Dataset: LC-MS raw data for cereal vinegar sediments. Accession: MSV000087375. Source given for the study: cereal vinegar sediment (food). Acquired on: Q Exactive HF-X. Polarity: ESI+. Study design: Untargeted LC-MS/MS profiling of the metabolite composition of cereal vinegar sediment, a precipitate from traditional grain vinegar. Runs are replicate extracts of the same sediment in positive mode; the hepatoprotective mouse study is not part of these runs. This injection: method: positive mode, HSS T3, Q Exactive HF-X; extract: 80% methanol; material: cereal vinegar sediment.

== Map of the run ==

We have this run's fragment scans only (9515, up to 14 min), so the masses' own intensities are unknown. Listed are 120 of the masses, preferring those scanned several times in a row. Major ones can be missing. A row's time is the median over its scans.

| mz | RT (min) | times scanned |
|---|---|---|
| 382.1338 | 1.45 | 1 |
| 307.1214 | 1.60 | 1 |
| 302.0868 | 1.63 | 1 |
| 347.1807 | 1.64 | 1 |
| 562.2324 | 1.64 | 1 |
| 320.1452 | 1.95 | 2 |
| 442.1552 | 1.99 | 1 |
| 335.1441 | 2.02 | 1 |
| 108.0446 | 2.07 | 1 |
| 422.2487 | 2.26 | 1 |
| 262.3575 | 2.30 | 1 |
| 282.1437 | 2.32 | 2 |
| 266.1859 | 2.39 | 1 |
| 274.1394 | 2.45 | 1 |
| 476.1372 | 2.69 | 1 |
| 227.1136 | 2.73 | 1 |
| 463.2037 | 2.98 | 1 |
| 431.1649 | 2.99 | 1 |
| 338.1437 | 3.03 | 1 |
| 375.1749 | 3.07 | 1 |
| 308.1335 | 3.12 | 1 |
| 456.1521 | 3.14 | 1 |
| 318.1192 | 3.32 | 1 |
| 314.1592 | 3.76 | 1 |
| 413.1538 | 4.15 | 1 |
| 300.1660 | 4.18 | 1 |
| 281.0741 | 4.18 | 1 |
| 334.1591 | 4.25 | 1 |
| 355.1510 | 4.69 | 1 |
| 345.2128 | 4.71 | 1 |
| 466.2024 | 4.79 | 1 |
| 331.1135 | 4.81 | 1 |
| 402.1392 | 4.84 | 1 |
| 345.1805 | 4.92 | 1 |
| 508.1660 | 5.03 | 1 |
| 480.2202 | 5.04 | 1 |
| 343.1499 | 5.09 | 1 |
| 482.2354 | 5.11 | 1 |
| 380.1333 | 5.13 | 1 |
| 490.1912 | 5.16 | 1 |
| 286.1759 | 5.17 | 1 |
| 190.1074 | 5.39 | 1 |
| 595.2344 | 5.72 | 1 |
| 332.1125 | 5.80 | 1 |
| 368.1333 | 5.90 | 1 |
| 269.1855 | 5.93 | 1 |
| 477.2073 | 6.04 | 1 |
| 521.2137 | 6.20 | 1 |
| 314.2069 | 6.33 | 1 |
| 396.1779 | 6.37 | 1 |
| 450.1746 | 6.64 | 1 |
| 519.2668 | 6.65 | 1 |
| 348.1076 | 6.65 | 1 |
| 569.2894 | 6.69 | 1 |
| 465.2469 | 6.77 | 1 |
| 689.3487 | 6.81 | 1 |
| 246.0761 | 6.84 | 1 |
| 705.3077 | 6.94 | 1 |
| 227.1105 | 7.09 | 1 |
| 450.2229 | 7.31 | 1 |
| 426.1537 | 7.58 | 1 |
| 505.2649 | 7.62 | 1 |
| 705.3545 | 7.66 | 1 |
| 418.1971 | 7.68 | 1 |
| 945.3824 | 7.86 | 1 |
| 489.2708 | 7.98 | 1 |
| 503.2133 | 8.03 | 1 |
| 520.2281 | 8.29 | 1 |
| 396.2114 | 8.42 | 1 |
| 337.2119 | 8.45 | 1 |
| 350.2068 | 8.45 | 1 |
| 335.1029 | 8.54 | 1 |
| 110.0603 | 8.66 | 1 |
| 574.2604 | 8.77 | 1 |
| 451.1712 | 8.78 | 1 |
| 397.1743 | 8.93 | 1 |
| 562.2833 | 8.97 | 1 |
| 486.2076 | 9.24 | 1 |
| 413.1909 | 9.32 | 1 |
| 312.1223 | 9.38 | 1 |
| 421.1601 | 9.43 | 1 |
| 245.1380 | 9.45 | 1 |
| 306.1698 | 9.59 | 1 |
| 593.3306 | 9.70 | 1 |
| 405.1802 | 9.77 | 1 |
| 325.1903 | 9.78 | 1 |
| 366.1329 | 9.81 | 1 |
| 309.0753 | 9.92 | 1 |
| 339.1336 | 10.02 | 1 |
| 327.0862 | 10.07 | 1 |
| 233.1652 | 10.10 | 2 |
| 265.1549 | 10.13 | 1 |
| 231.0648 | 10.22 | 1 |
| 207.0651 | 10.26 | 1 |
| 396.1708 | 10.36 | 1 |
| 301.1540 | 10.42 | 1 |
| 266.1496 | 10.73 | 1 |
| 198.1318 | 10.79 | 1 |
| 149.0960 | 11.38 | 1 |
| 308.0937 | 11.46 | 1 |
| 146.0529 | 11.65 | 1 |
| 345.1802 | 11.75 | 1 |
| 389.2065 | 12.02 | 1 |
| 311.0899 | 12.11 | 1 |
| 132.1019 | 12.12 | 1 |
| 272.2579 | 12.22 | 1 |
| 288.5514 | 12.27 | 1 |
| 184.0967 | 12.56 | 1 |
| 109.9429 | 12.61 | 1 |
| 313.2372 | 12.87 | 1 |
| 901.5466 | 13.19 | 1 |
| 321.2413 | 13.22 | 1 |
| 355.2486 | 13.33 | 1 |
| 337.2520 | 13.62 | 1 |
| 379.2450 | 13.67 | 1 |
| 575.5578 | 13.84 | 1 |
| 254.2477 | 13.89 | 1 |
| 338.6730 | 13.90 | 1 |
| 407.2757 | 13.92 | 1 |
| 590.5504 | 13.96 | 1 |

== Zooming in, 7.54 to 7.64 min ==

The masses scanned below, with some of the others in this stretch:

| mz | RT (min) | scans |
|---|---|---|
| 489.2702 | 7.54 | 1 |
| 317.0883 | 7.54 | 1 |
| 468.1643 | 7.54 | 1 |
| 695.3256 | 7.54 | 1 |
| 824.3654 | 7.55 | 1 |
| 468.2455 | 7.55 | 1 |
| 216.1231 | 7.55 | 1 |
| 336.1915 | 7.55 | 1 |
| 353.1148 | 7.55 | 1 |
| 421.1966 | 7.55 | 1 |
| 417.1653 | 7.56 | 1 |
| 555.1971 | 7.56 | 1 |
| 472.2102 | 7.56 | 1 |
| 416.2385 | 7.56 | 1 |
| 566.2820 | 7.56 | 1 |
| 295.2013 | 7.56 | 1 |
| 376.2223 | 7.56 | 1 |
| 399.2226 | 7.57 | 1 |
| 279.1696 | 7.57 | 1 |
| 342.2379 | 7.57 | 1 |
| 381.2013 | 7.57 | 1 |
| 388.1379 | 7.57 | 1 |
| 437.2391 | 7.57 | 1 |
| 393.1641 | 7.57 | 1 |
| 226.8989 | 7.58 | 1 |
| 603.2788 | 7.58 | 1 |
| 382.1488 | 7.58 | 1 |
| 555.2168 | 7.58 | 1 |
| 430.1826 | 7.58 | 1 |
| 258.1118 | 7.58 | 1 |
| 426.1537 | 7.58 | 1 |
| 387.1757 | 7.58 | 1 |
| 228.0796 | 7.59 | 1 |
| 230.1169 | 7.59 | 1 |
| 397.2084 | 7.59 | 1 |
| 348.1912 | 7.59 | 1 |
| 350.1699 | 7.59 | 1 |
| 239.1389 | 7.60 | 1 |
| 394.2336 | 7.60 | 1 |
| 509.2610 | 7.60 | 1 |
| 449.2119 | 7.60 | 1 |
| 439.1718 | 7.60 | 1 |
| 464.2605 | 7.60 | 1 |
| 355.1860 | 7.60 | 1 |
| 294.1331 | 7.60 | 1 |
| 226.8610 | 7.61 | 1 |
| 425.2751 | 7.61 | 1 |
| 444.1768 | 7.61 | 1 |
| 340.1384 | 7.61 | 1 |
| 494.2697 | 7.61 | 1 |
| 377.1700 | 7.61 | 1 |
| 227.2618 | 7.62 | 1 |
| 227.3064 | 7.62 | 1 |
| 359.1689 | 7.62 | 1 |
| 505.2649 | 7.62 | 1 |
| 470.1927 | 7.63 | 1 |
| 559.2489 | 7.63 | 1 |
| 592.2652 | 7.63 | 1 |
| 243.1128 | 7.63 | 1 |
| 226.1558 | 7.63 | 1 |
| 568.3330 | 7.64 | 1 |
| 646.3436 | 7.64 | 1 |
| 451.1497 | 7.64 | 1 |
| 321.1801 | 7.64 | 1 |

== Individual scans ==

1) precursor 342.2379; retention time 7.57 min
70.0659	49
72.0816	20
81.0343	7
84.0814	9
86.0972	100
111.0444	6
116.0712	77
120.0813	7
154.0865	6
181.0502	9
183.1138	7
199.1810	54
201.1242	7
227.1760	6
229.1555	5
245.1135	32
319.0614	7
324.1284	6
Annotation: Tentatively Ile-Ile-Pro, CCC(C)C(N)C(=O)NC(C(=O)N1CCCC1C(=O)O)C(C)CC or a related isomer (C17H31N3O4, [M+H]+). (p = 0.52). Class: Carboxylic acids and derivatives.
Chance of each structure for C17H31N3O4 [M+H]+:
- Ile-Ile-Pro, CCC(C)C(N)C(=O)NC(C(=O)N1CCCC1C(=O)O)C(C)CC: 0.24
- Ile-Leu-Pro, CCC(C)C(N)C(=O)NC(CC(C)C)C(=O)N1CCCC1C(=O)O: 0.08
- Leu-Ile-Pro, CCC(C)C(NC(=O)C(N)CC(C)C)C(=O)N1CCCC1C(=O)O: 0.05
- Leu-Leu-Pro, CC(C)CC(N)C(=O)NC(CC(C)C)C(=O)N1CCCC1C(=O)O: 0.05
- other: 0.58
Peaks:
- m/z 70.0659 C4H8N+
- m/z 72.0816 C4H10N+
- m/z 81.0343 C5H5O+
- m/z 84.0814 C5H10N+
- m/z 86.0972 C5H12N+
- m/z 111.0444 C6H7O2+
- m/z 116.0712 C5H10NO2+
- m/z 120.0813 C8H10N+
- m/z 154.0865 C8H12NO2+ loss of C9H20N2O2
- m/z 181.0502 C9H9O4+
- m/z 183.1138 C9H15N2O2+ loss of C8H17NO2
- m/z 199.1810 C11H23N2O+ loss of C6H9NO3
- m/z 201.1242 C9H17N2O3+ loss of C8H15NO
- m/z 227.1760 C12H23N2O2+ loss of C5H9NO2
- m/z 229.1555 C11H21N2O3+ loss of C6H11NO

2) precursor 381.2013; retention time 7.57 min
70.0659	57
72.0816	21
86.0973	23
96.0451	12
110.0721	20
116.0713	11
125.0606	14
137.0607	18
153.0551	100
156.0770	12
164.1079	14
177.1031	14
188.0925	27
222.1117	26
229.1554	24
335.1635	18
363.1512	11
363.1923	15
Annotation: Best ion formula, uncertain: C19H29N2O6+. (p = 0.72).
Peaks:
- m/z 70.0659 C4H8N+
- m/z 72.0816 C4H10N+
- m/z 86.0973 C5H12N+
- m/z 96.0451 C5H6NO+
- m/z 116.0713 C5H10NO2+
- m/z 125.0606 C7H9O2+
- m/z 137.0607 C8H9O2+
- m/z 153.0551 C8H9O3+
- m/z 164.1079 C10H14NO+
- m/z 177.1031 C10H13N2O+
- m/z 188.0925 C8H14NO4+ loss of C11H15NO2
- m/z 229.1554 C11H21N2O3+ loss of C8H8O3
- m/z 363.1923 C19H27N2O5+ loss of H2O

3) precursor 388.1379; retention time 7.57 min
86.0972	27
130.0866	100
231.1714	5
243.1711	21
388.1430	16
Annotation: Fragments with one fitting formula: 130.0866 C6H12NO2+, 86.0972 C5H12N+. No formula scored well. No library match.

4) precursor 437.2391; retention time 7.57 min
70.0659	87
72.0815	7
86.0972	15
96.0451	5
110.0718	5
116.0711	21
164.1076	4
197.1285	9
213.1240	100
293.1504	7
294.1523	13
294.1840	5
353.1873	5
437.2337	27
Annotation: Likely formula C21H32N4O6 ([M+H]+, ion C21H33N4O6+). (p = 0.87). Class: Polypeptides.
Peaks:
- m/z 70.0659 C4H8N+
- m/z 72.0815 C4H10N+
- m/z 86.0972 C5H12N+
- m/z 96.0451 C5H6NO+
- m/z 110.0718 C5H8N3+
- m/z 116.0711 C5H10NO2+
- m/z 164.1076 C10H14NO+
- m/z 197.1285 C10H17N2O2+
- m/z 213.1240 C10H17N2O3+
- m/z 293.1504 C15H21N2O4+ loss of C6H12N2O2

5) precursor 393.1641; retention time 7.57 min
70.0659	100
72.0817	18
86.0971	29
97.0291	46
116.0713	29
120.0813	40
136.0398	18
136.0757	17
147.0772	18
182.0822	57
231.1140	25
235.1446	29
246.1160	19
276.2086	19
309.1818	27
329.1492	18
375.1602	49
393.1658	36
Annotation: Losses from the precursor: CH2O2 + H2O to 329.1492. Fragments with one fitting formula: 147.0772 C5H11N2O3+, 120.0813 C8H10N+, 116.0713 C5H10NO2+, 97.0291 C5H5O2+, 86.0971 C5H12N+, 72.0817 C4H10N+, 70.0659 C4H8N+. No formula scored well. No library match.

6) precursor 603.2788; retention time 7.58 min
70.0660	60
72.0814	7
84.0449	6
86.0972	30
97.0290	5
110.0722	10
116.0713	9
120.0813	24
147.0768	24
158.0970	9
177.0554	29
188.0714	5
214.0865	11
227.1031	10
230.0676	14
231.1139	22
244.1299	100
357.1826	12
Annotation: Fragments with one fitting formula: 158.0970 C11H12N+, 147.0768 C5H11N2O3+, 120.0813 C8H10N+, 116.0713 C5H10NO2+, 97.0290 C5H5O2+, 86.0972 C5H12N+, 84.0449 C4H6NO+, 72.0814 C4H10N+, 70.0660 C4H8N+. No formula scored well. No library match.

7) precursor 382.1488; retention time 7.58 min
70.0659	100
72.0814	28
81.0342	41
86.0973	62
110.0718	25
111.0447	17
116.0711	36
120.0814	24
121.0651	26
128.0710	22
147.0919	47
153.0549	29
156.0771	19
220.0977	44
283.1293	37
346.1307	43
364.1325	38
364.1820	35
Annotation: Losses from the precursor: 2 H2O to 346.1307, C6H10O5 to 220.0977. Fragments with one fitting formula: 156.0771 C6H10N3O2+, 153.0549 C8H9O3+, 147.0919 C9H11N2+, 128.0710 C6H10NO2+, 121.0651 C8H9O+, 120.0814 C8H10N+, 116.0711 C5H10NO2+, 111.0447 C6H7O2+, 110.0718 C5H8N3+, 86.0973 C5H12N+, 81.0342 C5H5O+, 72.0814 C4H10N+, 70.0659 C4H8N+. No formula scored well. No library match.

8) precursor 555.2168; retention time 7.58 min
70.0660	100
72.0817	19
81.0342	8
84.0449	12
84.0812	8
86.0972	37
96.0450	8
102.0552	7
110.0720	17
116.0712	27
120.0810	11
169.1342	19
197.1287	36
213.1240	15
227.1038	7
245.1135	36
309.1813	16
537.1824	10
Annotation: Fragments with one fitting formula: 169.1342 C9H17N2O+, 120.0810 C8H10N+, 116.0712 C5H10NO2+, 110.0720 C5H8N3+, 102.0552 C4H8NO2+, 96.0450 C5H6NO+, 86.0972 C5H12N+, 84.0812 C5H10N+, 84.0449 C4H6NO+, 81.0342 C5H5O+, 72.0817 C4H10N+, 70.0660 C4H8N+. Ranked ion formulas (unconfirmed): C25H35N2O12+, score 0.08. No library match.

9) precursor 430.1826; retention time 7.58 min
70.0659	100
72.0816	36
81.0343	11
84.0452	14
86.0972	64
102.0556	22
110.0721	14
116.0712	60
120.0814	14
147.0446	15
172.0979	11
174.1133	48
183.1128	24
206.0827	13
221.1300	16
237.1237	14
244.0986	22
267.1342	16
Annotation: Fragments with one fitting formula: 174.1133 C8H16NO3+, 172.0979 C8H14NO3+, 120.0814 C8H10N+, 116.0712 C5H10NO2+, 110.0721 C5H8N3+, 102.0556 C4H8NO2+, 86.0972 C5H12N+, 84.0452 C4H6NO+, 81.0343 C5H5O+, 72.0816 C4H10N+, 70.0659 C4H8N+. Ranked ion formulas (unconfirmed): C19H24N7O5+, score 0.10. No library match.

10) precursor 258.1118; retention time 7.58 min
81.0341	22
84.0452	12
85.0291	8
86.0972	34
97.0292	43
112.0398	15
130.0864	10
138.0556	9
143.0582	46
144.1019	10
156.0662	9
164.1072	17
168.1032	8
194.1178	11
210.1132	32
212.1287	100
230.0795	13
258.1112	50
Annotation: Best ion formula, uncertain: C15H16NO3+. A better scan would help confirm this.

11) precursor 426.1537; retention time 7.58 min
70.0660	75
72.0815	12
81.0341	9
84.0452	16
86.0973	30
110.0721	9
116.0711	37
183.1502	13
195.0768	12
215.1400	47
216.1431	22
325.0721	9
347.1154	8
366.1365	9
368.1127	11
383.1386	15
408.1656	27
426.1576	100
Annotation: Fragments with one fitting formula: 116.0711 C5H10NO2+, 110.0721 C5H8N3+, 86.0973 C5H12N+, 84.0452 C4H6NO+, 81.0341 C5H5O+, 72.0815 C4H10N+, 70.0660 C4H8N+. Ranked ion formulas (unconfirmed): C15H28N3O9S+, score 0.45. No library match.

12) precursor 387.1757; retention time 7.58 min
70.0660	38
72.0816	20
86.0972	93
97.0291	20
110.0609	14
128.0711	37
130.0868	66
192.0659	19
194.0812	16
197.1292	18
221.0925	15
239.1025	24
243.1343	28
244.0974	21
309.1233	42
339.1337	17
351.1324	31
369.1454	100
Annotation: Fragments with one fitting formula: 130.0868 C6H12NO2+, 128.0711 C6H10NO2+, 110.0609 C6H8NO+, 97.0291 C5H5O2+, 86.0972 C5H12N+, 72.0816 C4H10N+, 70.0660 C4H8N+. No formula scored well. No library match.

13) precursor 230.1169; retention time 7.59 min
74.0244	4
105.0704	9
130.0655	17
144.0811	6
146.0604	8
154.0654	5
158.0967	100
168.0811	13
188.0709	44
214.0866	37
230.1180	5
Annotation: Losses from the precursor: C3H6 to 188.0709. Ranked ion formulas (unconfirmed): C14H16NO2+, score 0.73. If C14H16NO2+: assigned ions: 214.0866 C13H12NO2+, 188.0709 C11H10NO2+, 168.0811 C12H10N+, 158.0967 C11H12N+, 154.0654 C11H8N+, 146.0604 C9H8NO+, 144.0811 C10H10N+, 130.0655 C9H8N+, 105.0704 C8H9+, 74.0244 C2H4NO2+. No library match.

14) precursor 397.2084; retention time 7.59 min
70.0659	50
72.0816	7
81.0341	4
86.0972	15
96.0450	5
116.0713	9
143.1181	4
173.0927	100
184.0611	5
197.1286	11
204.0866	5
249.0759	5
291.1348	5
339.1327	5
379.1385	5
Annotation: Likely formula C18H28N4O6 ([M+H]+, ion C18H29N4O6+). (p = 0.91).
Peaks:
- m/z 70.0659 C4H8N+
- m/z 72.0816 C4H10N+
- m/z 81.0341 C5H5O+
- m/z 86.0972 C5H12N+
- m/z 96.0450 C5H6NO+
- m/z 116.0713 C5H10NO2+
- m/z 143.1181 C7H15N2O+
- m/z 173.0927 C7H13N2O3+
- m/z 184.0611 C8H10NO4+
- m/z 197.1286 C10H17N2O2+
- m/z 291.1348 C15H19N2O4+ loss of C3H10N2O2
- m/z 339.1327 C14H19N4O6+ loss of C4H10

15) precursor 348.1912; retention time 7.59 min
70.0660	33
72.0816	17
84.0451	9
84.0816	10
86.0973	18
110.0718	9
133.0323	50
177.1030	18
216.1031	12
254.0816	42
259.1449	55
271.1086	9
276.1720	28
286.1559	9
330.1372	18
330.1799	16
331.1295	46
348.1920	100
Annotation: Best ion formula, uncertain: C18H26N3O4+. Another ion of the same compound would help confirm this. (p = 0.89).
Peaks:
- m/z 70.0660 C4H8N+
- m/z 72.0816 C4H10N+
- m/z 84.0451 C4H6NO+
- m/z 84.0816 C5H10N+
- m/z 86.0973 C5H12N+
- m/z 110.0718 C5H8N3+
- m/z 177.1030 C10H13N2O+ loss of C8H13NO3
- m/z 216.1031 C13H14NO2+ loss of C5H12N2O2
- m/z 259.1449 C15H19N2O2+ loss of C3H7NO2
- m/z 271.1086 C15H15N2O3+
- m/z 276.1720 C15H22N3O2+ loss of C3H4O2
- m/z 286.1559 C16H20N3O2+ loss of C2H6O2
- m/z 348.1920 C18H26N3O4+ precursor

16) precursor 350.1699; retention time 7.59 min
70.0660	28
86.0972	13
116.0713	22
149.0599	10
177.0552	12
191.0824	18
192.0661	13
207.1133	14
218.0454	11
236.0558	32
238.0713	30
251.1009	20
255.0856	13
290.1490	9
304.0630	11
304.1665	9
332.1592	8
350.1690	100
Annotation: Losses from the precursor: CH2O2 to 304.1665. Ranked ion formulas (unconfirmed): C17H24N3O5+, score 0.87. Top candidate: [M+H]+ of C17H23N3O5. If C17H24N3O5+: fragments: 304.1665 C16H22N3O3+, 238.0713 C11H12NO5+, 236.0558 C11H10NO5+, 218.0454 C11H8NO4+, 207.1133 C11H15N2O2+, 192.0661 C10H10NO3+, 191.0824 C10H11N2O2+, 177.0552 C10H9O3+, 149.0599 C9H9O2+, 116.0713 C5H10NO2+, 86.0972 C5H12N+, 70.0660 C4H8N+. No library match.

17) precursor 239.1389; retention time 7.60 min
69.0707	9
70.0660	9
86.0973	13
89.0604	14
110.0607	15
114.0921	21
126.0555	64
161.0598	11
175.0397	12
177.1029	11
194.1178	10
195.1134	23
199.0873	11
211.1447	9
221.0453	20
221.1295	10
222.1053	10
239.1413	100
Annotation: Best ion formula, uncertain: C12H19N2O3+. (p = 0.90).
Peaks:
- m/z 69.0707 C5H9+ loss of C7H10N2O3
- m/z 70.0660 C4H8N+ loss of C8H11NO3
- m/z 86.0973 C5H12N+ loss of C7H7NO3
- m/z 110.0607 C6H8NO+ loss of C6H11NO2
- m/z 114.0921 C6H12NO+ loss of C6H7NO2
- m/z 126.0555 C6H8NO2+ loss of C6H11NO
- m/z 161.0598 C10H9O2+
- m/z 177.1029 C10H13N2O+ loss of C2H6O2
- m/z 194.1178 C11H16NO2+ loss of CH3NO
- m/z 195.1134 C10H15N2O2+ loss of C2H4O
- m/z 211.1447 C11H19N2O2+ loss of CO
- m/z 221.1295 C12H17N2O2+ loss of H2O
- m/z 239.1413 C12H19N2O3+ precursor

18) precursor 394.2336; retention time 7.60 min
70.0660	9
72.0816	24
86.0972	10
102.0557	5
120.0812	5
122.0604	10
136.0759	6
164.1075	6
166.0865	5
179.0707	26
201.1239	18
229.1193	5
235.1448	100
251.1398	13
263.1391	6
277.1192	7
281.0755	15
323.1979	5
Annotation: Likely formula C20H31N3O5 ([M+H]+, ion C20H32N3O5+). (p = 0.99).
Peaks:
- m/z 70.0660 C4H8N+
- m/z 72.0816 C4H10N+
- m/z 86.0972 C5H12N+
- m/z 102.0557 C4H8NO2+
- m/z 120.0812 C8H10N+
- m/z 122.0604 C7H8NO+
- m/z 136.0759 C8H10NO+
- m/z 164.1075 C10H14NO+
- m/z 166.0865 C9H12NO2+
- m/z 179.0707 C10H11O3+
- m/z 201.1239 C9H17N2O3+ loss of C11H15NO2
- m/z 229.1193 C10H17N2O4+ loss of C10H15NO
- m/z 235.1448 C13H19N2O2+ loss of C7H13NO3
- m/z 251.1398 C13H19N2O3+ loss of C7H13NO2
- m/z 277.1192 C14H17N2O4+ loss of C6H15NO
- m/z 323.1979 C17H27N2O4+ loss of C3H5NO

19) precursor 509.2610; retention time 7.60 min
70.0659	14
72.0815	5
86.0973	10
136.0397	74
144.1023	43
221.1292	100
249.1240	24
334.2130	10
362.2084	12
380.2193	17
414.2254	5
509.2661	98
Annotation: Losses from the precursor: C5H7NO3 to 380.2193. Fragments with one fitting formula: 144.1023 C7H14NO2+, 86.0973 C5H12N+, 70.0659 C4H8N+. Ranked ion formulas (unconfirmed): C24H37N4O8+, score 0.25. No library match.

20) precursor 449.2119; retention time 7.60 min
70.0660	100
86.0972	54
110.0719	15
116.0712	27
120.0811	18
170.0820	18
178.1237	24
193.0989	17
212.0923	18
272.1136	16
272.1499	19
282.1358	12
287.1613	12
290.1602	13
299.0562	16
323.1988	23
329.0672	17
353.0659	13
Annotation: Losses from the precursor: C6H10O5 to 287.1613. Fragments with one fitting formula: 170.0820 C8H12NO3+, 120.0811 C8H10N+, 116.0712 C5H10NO2+, 110.0719 C5H8N3+, 86.0972 C5H12N+, 70.0660 C4H8N+. Ranked ion formulas (unconfirmed): C19H33N2O10+, score 0.18. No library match.

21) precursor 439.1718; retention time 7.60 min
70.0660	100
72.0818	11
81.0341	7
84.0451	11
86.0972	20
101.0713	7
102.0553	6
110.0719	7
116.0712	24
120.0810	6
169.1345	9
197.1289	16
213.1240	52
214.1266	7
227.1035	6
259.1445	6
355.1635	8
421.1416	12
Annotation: Fragments with one fitting formula: 169.1345 C9H17N2O+, 120.0810 C8H10N+, 116.0712 C5H10NO2+, 110.0719 C5H8N3+, 102.0553 C4H8NO2+, 101.0713 C4H9N2O+, 86.0972 C5H12N+, 84.0451 C4H6NO+, 81.0341 C5H5O+, 70.0660 C4H8N+. Ranked ion formulas (unconfirmed): C21H23N6O5+, score 0.32. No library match.

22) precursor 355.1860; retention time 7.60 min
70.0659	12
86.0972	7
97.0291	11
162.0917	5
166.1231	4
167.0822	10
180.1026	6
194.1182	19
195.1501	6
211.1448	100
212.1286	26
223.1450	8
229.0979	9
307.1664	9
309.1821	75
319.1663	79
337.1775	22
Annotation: Ion formula C17H27N2O6+; adduct and structure open. (p = 0.97).
Peaks:
- m/z 70.0659 C4H8N+
- m/z 86.0972 C5H12N+
- m/z 97.0291 C5H5O2+
- m/z 162.0917 C10H12NO+ loss of C7H15NO5
- m/z 166.1231 C10H16NO+ loss of C7H11NO5
- m/z 167.0822 C8H11N2O2+ loss of C9H16O4
- m/z 180.1026 C10H14NO2+ loss of C7H13NO4
- m/z 194.1182 C11H16NO2+ loss of C6H11NO4
- m/z 195.1501 C11H19N2O+ loss of C6H8O5
- m/z 211.1448 C11H19N2O2+ loss of C6H8O4
- m/z 212.1286 C11H18NO3+ loss of C6H9NO3
- m/z 223.1450 C12H19N2O2+ loss of C5H8O4
- m/z 307.1664 C16H23N2O4+ loss of CH4O2
- m/z 309.1821 C16H25N2O4+ loss of CH2O2
- m/z 319.1663 C17H23N2O4+ loss of 2 H2O
- m/z 337.1775 C17H25N2O5+ loss of H2O

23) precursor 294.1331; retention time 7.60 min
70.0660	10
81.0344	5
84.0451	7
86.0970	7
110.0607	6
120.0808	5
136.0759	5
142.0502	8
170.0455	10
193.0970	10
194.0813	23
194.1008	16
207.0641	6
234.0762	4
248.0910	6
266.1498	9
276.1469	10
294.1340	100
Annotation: Best ion formula, uncertain: C15H20NO5+. (p = 0.52).
Peaks:
- m/z 70.0660 C4H8N+
- m/z 81.0344 C5H5O+
- m/z 84.0451 C4H6NO+
- m/z 86.0970 C5H12N+
- m/z 110.0607 C6H8NO+ loss of C9H12O4
- m/z 120.0808 C8H10N+ loss of C7H10O5
- m/z 136.0759 C8H10NO+ loss of C7H10O4
- m/z 142.0502 C6H8NO3+ loss of C9H12O2
- m/z 170.0455 C7H8NO4+ loss of C8H12O
- m/z 194.0813 C10H12NO3+ loss of C5H8O2
- m/z 234.0762 C12H12NO4+ loss of C3H8O
- m/z 294.1340 C15H20NO5+ precursor

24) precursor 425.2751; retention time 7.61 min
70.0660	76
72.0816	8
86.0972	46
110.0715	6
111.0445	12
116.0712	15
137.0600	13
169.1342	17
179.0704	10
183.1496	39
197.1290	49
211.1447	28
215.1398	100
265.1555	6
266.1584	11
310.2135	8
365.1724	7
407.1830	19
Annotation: Likely formula C21H36N4O5 ([M+H]+, ion C21H37N4O5+). (p = 1.00).
Peaks:
- m/z 70.0660 C4H8N+
- m/z 72.0816 C4H10N+
- m/z 86.0972 C5H12N+
- m/z 110.0715 C5H8N3+
- m/z 111.0445 C6H7O2+
- m/z 116.0712 C5H10NO2+
- m/z 137.0600 C8H9O2+
- m/z 169.1342 C9H17N2O+
- m/z 179.0704 C10H11O3+
- m/z 183.1496 C10H19N2O+
- m/z 197.1290 C10H17N2O2+
- m/z 211.1447 C11H19N2O2+
- m/z 215.1398 C10H19N2O3+
- m/z 265.1555 C14H21N2O3+ loss of C7H16N2O2
- m/z 310.2135 C16H28N3O3+ loss of C5H9NO2

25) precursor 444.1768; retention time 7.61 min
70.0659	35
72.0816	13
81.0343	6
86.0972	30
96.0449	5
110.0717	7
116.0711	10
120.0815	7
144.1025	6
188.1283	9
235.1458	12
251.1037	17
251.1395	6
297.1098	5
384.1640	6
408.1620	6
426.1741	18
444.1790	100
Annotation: Fragments with one fitting formula: 144.1025 C7H14NO2+, 120.0815 C8H10N+, 116.0711 C5H10NO2+, 110.0717 C5H8N3+, 96.0449 C5H6NO+, 86.0972 C5H12N+, 81.0343 C5H5O+, 72.0816 C4H10N+, 70.0659 C4H8N+. No formula scored well. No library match.

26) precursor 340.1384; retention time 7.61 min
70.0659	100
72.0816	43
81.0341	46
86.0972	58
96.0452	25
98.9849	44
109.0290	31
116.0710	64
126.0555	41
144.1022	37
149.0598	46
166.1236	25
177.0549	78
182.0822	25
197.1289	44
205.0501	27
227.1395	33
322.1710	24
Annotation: Likely formula C16H21NO7 ([M+H]+, ion C16H22NO7+). (p = 0.92).
Peaks:
- m/z 70.0659 C4H8N+
- m/z 72.0816 C4H10N+
- m/z 81.0341 C5H5O+
- m/z 86.0972 C5H12N+
- m/z 96.0452 C5H6NO+
- m/z 109.0290 C6H5O2+
- m/z 116.0710 C5H10NO2+
- m/z 126.0555 C6H8NO2+
- m/z 144.1022 C7H14NO2+ loss of C9H8O5
- m/z 149.0598 C9H9O2+ loss of C7H13NO5
- m/z 166.1236 C10H16NO+ loss of C6H6O6
- m/z 177.0549 C10H9O3+ loss of C6H13NO4
- m/z 182.0822 C9H12NO3+ loss of C7H10O4
- m/z 205.0501 C11H9O4+ loss of C5H13NO3

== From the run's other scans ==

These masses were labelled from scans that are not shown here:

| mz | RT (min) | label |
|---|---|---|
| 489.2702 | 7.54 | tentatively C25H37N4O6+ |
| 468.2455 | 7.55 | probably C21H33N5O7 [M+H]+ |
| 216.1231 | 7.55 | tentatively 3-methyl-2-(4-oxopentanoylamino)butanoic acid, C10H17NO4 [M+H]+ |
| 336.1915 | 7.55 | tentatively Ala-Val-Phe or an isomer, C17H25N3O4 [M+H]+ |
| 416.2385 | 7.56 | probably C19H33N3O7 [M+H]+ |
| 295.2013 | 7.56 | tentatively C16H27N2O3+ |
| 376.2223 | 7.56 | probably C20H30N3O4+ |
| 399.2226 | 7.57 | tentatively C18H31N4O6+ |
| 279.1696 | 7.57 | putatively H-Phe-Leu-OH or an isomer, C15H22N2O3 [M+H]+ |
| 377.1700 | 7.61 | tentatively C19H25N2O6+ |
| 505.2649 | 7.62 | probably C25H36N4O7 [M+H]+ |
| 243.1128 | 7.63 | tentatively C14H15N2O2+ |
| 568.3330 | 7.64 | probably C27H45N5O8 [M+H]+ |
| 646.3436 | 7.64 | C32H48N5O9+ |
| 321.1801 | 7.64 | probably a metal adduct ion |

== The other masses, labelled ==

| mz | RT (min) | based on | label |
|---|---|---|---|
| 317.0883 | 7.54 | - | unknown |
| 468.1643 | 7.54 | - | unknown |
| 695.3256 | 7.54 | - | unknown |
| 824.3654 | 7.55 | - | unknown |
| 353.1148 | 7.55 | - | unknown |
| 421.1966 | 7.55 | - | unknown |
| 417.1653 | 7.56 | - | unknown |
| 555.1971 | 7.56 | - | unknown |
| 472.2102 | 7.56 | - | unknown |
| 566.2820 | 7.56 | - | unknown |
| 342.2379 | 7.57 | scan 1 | tentatively Ile-Ile-Pro or an isomer, C17H31N3O4 [M+H]+ |
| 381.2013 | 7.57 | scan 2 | tentatively C19H29N2O6+ |
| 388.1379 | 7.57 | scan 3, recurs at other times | unknown (perhaps background, or a peak's tail) |
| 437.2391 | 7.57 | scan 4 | probably C21H32N4O6 [M+H]+ |
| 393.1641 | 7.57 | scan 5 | unknown |
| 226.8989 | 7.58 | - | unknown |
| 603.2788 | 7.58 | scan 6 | unknown |
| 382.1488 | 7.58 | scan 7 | unknown |
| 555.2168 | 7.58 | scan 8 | unknown |
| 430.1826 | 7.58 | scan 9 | unknown |
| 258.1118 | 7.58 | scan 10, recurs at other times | tentatively C15H16NO3+ (perhaps background, or a peak's tail) |
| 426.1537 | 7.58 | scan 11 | unknown |
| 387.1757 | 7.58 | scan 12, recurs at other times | unknown (perhaps background, or a peak's tail) |
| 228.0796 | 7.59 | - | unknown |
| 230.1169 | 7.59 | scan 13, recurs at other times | unknown (perhaps background, or a peak's tail) |
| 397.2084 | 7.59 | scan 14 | probably C18H28N4O6 [M+H]+ |
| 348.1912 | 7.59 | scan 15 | tentatively C18H26N3O4+ |
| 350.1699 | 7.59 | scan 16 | unknown |
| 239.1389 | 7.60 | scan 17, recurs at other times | tentatively C12H19N2O3+ (perhaps background, or a peak's tail) |
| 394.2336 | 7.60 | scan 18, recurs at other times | probably C20H31N3O5 [M+H]+ (perhaps background, or a peak's tail) |
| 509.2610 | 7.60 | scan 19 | unknown |
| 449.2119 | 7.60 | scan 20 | unknown |
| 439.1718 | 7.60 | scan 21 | unknown |
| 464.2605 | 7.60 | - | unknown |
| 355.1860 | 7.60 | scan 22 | C17H27N2O6+ |
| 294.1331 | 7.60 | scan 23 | tentatively C15H20NO5+ |
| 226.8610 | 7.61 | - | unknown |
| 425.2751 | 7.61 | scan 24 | probably C21H36N4O5 [M+H]+ |
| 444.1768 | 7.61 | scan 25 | unknown |
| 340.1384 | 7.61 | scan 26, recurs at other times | probably C16H21NO7 [M+H]+ (perhaps background, or a peak's tail) |
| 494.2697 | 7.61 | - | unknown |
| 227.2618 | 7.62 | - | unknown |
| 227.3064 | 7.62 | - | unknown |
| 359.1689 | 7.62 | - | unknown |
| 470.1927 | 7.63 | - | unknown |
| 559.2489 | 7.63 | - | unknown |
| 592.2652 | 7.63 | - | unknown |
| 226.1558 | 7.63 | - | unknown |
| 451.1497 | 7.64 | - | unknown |